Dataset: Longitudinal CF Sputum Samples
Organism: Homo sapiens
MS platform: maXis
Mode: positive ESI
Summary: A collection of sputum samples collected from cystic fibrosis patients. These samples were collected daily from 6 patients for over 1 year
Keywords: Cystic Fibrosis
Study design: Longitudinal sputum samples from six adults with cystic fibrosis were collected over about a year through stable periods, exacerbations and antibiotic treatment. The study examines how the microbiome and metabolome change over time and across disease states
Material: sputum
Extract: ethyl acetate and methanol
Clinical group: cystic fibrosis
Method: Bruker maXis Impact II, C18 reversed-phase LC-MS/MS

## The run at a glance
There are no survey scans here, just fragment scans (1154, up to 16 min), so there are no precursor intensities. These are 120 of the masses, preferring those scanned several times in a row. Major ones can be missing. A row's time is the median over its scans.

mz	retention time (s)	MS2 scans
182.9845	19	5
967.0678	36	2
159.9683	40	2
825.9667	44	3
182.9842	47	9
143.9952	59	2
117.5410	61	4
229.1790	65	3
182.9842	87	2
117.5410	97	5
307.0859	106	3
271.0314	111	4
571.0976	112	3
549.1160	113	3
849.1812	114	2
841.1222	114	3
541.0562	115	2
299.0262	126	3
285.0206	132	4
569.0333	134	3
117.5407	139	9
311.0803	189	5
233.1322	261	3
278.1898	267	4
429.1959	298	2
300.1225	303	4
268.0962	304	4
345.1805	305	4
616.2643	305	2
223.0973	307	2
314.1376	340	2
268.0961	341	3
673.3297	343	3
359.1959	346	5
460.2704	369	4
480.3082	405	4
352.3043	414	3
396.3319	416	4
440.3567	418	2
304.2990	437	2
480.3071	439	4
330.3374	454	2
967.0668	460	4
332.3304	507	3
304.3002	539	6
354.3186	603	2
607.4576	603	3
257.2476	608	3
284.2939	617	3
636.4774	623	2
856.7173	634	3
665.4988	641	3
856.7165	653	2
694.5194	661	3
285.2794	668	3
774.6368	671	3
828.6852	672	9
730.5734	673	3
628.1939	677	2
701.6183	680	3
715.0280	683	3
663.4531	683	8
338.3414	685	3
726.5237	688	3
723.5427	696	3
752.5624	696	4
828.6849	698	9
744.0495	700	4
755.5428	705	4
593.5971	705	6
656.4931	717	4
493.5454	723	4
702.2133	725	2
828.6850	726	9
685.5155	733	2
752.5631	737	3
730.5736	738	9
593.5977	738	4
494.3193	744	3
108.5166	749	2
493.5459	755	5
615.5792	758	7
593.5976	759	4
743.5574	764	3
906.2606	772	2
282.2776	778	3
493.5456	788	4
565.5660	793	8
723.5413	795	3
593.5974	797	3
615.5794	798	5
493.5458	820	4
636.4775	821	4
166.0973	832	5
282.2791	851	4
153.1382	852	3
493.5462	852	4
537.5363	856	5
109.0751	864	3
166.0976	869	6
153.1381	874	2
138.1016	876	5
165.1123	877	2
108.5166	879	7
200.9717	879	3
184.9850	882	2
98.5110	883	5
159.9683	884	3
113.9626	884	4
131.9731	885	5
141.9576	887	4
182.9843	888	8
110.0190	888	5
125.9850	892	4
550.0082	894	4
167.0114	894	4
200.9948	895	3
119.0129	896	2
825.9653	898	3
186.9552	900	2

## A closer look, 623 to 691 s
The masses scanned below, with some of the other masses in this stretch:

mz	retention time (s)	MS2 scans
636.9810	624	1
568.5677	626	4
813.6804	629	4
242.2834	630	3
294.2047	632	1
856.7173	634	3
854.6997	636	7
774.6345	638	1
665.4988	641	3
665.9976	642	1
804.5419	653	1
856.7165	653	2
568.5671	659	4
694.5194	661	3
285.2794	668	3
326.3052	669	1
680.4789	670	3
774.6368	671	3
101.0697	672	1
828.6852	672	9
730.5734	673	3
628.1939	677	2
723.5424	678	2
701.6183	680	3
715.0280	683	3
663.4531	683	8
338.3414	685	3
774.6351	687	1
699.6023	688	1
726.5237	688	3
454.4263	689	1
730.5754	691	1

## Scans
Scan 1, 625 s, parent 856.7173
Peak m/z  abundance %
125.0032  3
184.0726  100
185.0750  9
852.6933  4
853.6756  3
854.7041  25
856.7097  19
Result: [M+H]+ of PC O-42:2, C50H98NO7P (rule-based lipid annotation). Sum composition; the individual chains are not resolved.
Peak formulas, by exact mass:
- 184.0726 = C5H15NO4P+
- 856.7097 = C50H99NO7P+ precursor

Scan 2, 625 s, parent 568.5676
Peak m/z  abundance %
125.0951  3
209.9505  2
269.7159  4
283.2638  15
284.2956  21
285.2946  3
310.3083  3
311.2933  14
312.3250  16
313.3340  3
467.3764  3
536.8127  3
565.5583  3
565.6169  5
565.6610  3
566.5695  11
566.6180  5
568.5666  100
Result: Formula candidates: C36H74NO3+, score 0.54. Top candidate: [M+H]+ of C36H73NO3. Assuming C36H74NO3+: fragment formulas: 312.3250 C20H42NO+, 311.2933 C20H39O2+, 310.3083 C20H40NO+, 284.2956 C18H38NO+, 283.2638 C18H35O2+, 125.0951 C8H13O+. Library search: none.

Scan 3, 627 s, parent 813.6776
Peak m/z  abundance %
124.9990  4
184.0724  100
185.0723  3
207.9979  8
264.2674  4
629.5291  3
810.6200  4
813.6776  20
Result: Likely formula C47H93N2O6P ([M+H]+, ion C47H94N2O6P+). Class: Sphingolipids.
Peak formulas, by exact mass:
- 184.0724 = C5H15NO4P+
- 813.6776 = C47H94N2O6P+ precursor

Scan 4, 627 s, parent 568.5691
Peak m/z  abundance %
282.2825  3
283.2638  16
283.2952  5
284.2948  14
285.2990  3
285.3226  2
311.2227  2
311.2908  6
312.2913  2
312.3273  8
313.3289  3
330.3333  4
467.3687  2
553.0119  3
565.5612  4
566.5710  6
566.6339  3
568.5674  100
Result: Formula candidates: C36H74NO3+, score 0.29. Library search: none.

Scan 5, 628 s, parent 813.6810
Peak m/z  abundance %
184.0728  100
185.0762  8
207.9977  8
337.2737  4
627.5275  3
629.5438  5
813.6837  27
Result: Level 3: SM 42:2;O2 | C47H93N2O6P | [M+H]+.
Peak formulas, by exact mass:
- 184.0728 = C5H15NO4P+
- 813.6837 = C47H94N2O6P+ precursor

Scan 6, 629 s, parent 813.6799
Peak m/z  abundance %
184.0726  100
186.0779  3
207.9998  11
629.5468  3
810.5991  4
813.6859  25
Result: SM 42:2;O2, C47H93N2O6P, [M+H]+; sphingomyelin by its class-specific fragments. Only the total of carbons and double bonds is known.
Peak formulas, by exact mass:
- 184.0726 = C5H15NO4P+
- 207.9998 = C5H7NO6P+
- 813.6859 = C47H94N2O6P+ precursor

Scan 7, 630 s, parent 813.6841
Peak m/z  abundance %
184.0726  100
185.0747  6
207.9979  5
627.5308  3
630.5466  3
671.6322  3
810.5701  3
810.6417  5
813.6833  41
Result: sphingomyelin; SM 42:2;O2; C47H93N2O6P; [M+H]+.
Peak formulas, by exact mass:
- 184.0726 = C5H15NO4P+
- 813.6833 = C47H94N2O6P+ precursor

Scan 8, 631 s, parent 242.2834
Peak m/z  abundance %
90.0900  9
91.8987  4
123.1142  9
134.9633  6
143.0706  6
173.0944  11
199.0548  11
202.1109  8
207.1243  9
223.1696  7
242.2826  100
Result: Ion formula probably C16H36N+.

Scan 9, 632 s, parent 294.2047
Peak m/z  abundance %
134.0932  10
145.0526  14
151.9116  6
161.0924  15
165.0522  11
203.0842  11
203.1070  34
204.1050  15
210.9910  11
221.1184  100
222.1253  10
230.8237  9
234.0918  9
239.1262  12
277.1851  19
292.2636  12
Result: Likely formula C17H27NO3 ([M+H]+, ion C17H28NO3+).

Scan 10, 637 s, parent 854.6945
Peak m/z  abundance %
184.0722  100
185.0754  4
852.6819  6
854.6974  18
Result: ether phosphatidylcholine; PC O-42:3; C50H96NO7P; [M+H]+. Only the total of carbons and double bonds is known.
Peak formulas, by exact mass:
- 184.0722 = C5H15NO4P+
- 854.6974 = C50H97NO7P+ precursor

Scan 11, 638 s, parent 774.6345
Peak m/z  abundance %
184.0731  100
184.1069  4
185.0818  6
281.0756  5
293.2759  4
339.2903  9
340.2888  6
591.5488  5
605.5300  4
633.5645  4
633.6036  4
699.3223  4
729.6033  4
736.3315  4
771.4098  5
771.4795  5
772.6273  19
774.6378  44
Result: ether phosphatidylcholine; PC O-36:1; C44H88NO7P; [M+H]+.
Peak formulas, by exact mass:
- 184.0731 = C5H15NO4P+
- 185.0818 = C9H13O4+
- 281.0756 = C10H18O7P+
- 339.2903 = C21H39O3+
- 774.6378 = C44H89NO7P+ precursor

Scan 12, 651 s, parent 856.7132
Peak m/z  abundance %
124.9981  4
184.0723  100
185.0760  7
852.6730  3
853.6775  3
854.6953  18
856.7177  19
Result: [M+H]+ of PC O-42:2, C50H98NO7P (rule-based lipid annotation). Sum composition; the individual chains are not resolved.
Peak formulas, by exact mass:
- 184.0723 = C5H15NO4P+
- 856.7177 = C50H99NO7P+ precursor

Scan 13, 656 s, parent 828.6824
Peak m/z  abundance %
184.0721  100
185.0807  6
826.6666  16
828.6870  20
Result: Lipid: PC O-40:2 (C48H94NO7P, [M+H]+). Only the total of carbons and double bonds is known.
Peak formulas, by exact mass:
- 184.0721 = C5H15NO4P+
- 185.0807 = C9H13O4+
- 828.6870 = C48H95NO7P+ precursor

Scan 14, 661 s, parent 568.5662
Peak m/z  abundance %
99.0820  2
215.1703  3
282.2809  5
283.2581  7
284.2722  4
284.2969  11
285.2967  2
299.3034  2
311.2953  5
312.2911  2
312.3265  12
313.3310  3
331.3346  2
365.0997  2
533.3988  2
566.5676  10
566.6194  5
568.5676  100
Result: Ion formula probably C36H74NO3+.

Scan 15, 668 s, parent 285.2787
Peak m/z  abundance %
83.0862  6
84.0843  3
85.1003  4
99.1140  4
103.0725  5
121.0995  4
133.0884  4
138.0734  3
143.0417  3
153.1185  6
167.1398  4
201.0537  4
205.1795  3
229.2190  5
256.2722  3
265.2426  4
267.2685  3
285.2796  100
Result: Ion formula probably C18H37O2+.

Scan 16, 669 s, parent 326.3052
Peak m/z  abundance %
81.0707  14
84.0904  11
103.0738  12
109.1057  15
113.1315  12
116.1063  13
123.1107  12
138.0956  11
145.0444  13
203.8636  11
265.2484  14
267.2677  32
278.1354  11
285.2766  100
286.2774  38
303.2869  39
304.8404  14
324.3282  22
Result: Composition C20H40NO2+; not identified further.

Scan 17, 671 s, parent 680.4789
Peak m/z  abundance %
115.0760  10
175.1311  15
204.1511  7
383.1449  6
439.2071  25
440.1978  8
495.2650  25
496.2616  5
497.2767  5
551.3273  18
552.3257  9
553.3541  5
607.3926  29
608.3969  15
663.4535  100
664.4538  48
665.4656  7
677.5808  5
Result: Tentatively Tris(2,4-di-tert-butylphenyl)phosphate, CC(C)(C)c1ccc(OP(=O)(Oc2ccc(C(C)(C)C)cc2C(C)(C)C)Oc2ccc(C(C)(C)C)cc2C(C)(C)C)c(C(C)(C)C)c1 (C42H63O4P, [M+NH4]+).
Peak formulas, by exact mass:
- 440.1978 = C25H31NO4P+
- 495.2650 = C30H40O4P+
- 496.2616 = C29H39NO4P+
- 497.2767 = C30H42O4P+
- 551.3273 = C34H48O4P+
- 552.3257 = C33H47NO4P+
- 607.3926 = C38H56O4P+ loss of C4H11N
- 663.4535 = C42H64O4P+ loss of NH3
Structure candidates for C42H63O4P [M+NH4]+, most likely first:
- 0.61 Tris(2,4-di-tert-butylphenyl)phosphate, CC(C)(C)c1ccc(OP(=O)(Oc2ccc(C(C)(C)C)cc2C(C)(C)C)Oc2ccc(C(C)(C)C)cc2C(C)(C)C)c(C(C)(C)C)c1
- 0.39 not listed

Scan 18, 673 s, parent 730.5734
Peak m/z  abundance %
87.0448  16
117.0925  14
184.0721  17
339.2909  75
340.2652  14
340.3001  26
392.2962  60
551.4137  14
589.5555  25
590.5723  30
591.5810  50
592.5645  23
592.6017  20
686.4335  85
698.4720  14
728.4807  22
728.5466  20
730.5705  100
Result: Ion formula probably C41H81NO7P+. Class: Glycerophospholipids.
Peak formulas, by exact mass:
- 87.0448 = C4H7O2+
- 184.0721 = C5H15NO4P+
- 340.2652 = C23H34NO+
- 340.3001 = C24H38N+
- 589.5555 = C39H73O3+
- 592.5645 = C38H74NO3+
- 592.6017 = C39H78NO2+
- 730.5705 = C41H81NO7P+ precursor

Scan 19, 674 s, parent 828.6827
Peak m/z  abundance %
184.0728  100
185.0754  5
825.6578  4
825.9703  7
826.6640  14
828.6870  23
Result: ether phosphatidylcholine; PC O-40:2; C48H94NO7P; [M+H]+.
Peak formulas, by exact mass:
- 184.0728 = C5H15NO4P+
- 828.6870 = C48H95NO7P+ precursor

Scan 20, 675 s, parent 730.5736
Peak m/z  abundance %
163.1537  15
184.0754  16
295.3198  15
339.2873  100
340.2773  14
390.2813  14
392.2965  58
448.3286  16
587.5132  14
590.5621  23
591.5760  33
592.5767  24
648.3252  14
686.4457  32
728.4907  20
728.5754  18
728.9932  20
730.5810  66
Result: By mass alone: 163.1537 C6H19N4O+. Formula: undetermined. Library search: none.

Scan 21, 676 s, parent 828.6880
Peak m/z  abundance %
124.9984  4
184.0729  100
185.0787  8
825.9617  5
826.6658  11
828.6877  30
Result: Ion formula probably C48H95NO7P+.
Peak formulas, by exact mass:
- 184.0729 = C5H15NO4P+
- 828.6877 = C48H95NO7P+ precursor

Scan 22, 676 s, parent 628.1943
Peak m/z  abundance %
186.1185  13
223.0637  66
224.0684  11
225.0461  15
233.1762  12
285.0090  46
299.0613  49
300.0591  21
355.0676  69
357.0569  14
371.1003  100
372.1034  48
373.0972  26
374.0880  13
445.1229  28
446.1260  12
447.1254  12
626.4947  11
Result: Reads as siloxane background ion. A better scan would help confirm this.

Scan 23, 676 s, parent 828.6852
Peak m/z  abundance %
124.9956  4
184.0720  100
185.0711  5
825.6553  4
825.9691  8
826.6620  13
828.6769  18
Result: Lipid: PC O-40:2 (C48H94NO7P, [M+H]+).
Peak formulas, by exact mass:
- 184.0720 = C5H15NO4P+
- 828.6769 = C48H95NO7P+ precursor

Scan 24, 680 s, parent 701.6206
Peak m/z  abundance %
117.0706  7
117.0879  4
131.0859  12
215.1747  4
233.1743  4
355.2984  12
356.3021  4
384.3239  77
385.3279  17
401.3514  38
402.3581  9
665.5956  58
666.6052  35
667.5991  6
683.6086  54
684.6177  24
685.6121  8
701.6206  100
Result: Ion formula probably C44H81N2O4+.
Peak formulas, by exact mass:
- 117.0706 = C9H9+
- 131.0859 = C10H11+
- 215.1747 = C11H23N2O2+
- 233.1743 = C12H25O4+
- 355.2984 = C25H39O+
- 384.3239 = C26H42NO+
- 401.3514 = C26H45N2O+
- 402.3581 = C23H48NO4+
- 665.5956 = C44H77N2O2+ loss of 2 H2O
- 683.6086 = C44H79N2O3+ loss of H2O
- 701.6206 = C44H81N2O4+ precursor
Structure candidates for C44H80N2O4 [M+H]+, most likely first:
- 0.28 CCCCCCC(O)CCCCCCCCCCC(=O)NCc1cccc(CNC(=O)CCCCCCCCCCC(O)CCCCCC)c1
- 0.17 CCCCCCC(O)CCCCCCCCCCC(=O)NCc1ccc(CNC(=O)CCCCCCCCCCC(O)CCCCCC)cc1
- 0.03 CCCCCCCC(O)CCCCCCCCCC(=O)NCc1cccc(CNC(=O)CCCCCCCCCC(O)CCCCCCC)c1
- 0.52 not listed

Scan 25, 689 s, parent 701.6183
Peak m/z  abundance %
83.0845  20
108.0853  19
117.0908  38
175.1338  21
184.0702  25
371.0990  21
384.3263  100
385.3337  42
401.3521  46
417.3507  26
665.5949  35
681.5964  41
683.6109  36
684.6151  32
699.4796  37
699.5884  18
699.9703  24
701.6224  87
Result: Ion formula probably C44H81N2O4+.
Peak formulas, by exact mass:
- 83.0845 = C6H11+
- 117.0908 = C6H13O2+
- 175.1338 = C9H19O3+
- 384.3263 = C26H42NO+
- 401.3521 = C26H45N2O+
- 665.5949 = C44H77N2O2+ loss of 2 H2O
- 683.6109 = C44H79N2O3+ loss of H2O
- 701.6224 = C44H81N2O4+ precursor
Structure candidates for C44H80N2O4 [M+H]+, most likely first:
- 0.37 CCCCCCC(O)CCCCCCCCCCC(=O)NCc1cccc(CNC(=O)CCCCCCCCCCC(O)CCCCCC)c1
- 0.09 CCCCCCCCCCCCCCCC(O)CC(=O)NCc1cccc(CNC(=O)CC(O)CCCCCCCCCCCCCCC)c1
- 0.07 1-N,3-N-bis(12-hydroxyoctadecyl)benzene-1,3-dicarboxamide, CCCCCCC(O)CCCCCCCCCCCNC(=O)c1cccc(C(=O)NCCCCCCCCCCCC(O)CCCCCC)c1
- 0.47 not listed

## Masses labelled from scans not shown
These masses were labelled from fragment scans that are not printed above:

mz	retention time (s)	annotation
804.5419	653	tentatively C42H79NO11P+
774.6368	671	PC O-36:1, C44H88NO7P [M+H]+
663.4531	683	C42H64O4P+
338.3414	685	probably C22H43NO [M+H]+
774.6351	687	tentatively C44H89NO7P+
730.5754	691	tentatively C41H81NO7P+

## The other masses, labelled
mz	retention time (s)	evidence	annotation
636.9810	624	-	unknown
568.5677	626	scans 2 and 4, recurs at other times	unknown (perhaps background, or a peak's tail)
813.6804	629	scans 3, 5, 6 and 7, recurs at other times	SM 42:2;O2, C47H93N2O6P [M+H]+ (perhaps background, or a peak's tail)
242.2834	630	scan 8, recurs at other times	tentatively C16H36N+ (perhaps background, or a peak's tail)
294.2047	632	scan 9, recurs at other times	probably C17H27NO3 [M+H]+ (perhaps background, or a peak's tail)
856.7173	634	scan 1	PC O-42:2, C50H98NO7P [M+H]+
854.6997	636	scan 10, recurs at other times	PC O-42:3, C50H96NO7P [M+H]+ (perhaps background, or a peak's tail)
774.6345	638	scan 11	PC O-36:1, C44H88NO7P [M+H]+
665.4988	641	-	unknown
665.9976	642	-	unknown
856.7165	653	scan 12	PC O-42:2, C50H98NO7P [M+H]+
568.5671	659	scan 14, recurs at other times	tentatively C36H74NO3+ (perhaps background, or a peak's tail)
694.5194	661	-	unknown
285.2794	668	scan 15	tentatively C18H37O2+
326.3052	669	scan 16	probably C20H40NO2+
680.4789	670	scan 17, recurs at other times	tentatively Tris(2,4-di-tert-butylphenyl)phosphate, C42H63O4P [M+NH4]+, usually a lab contaminant (perhaps background, or a peak's tail)
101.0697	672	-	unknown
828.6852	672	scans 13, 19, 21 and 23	PC O-40:2, C48H94NO7P [M+H]+
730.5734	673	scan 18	tentatively C41H81NO7P+
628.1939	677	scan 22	probably a siloxane background ion
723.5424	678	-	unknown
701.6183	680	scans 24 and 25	tentatively C44H81N2O4+
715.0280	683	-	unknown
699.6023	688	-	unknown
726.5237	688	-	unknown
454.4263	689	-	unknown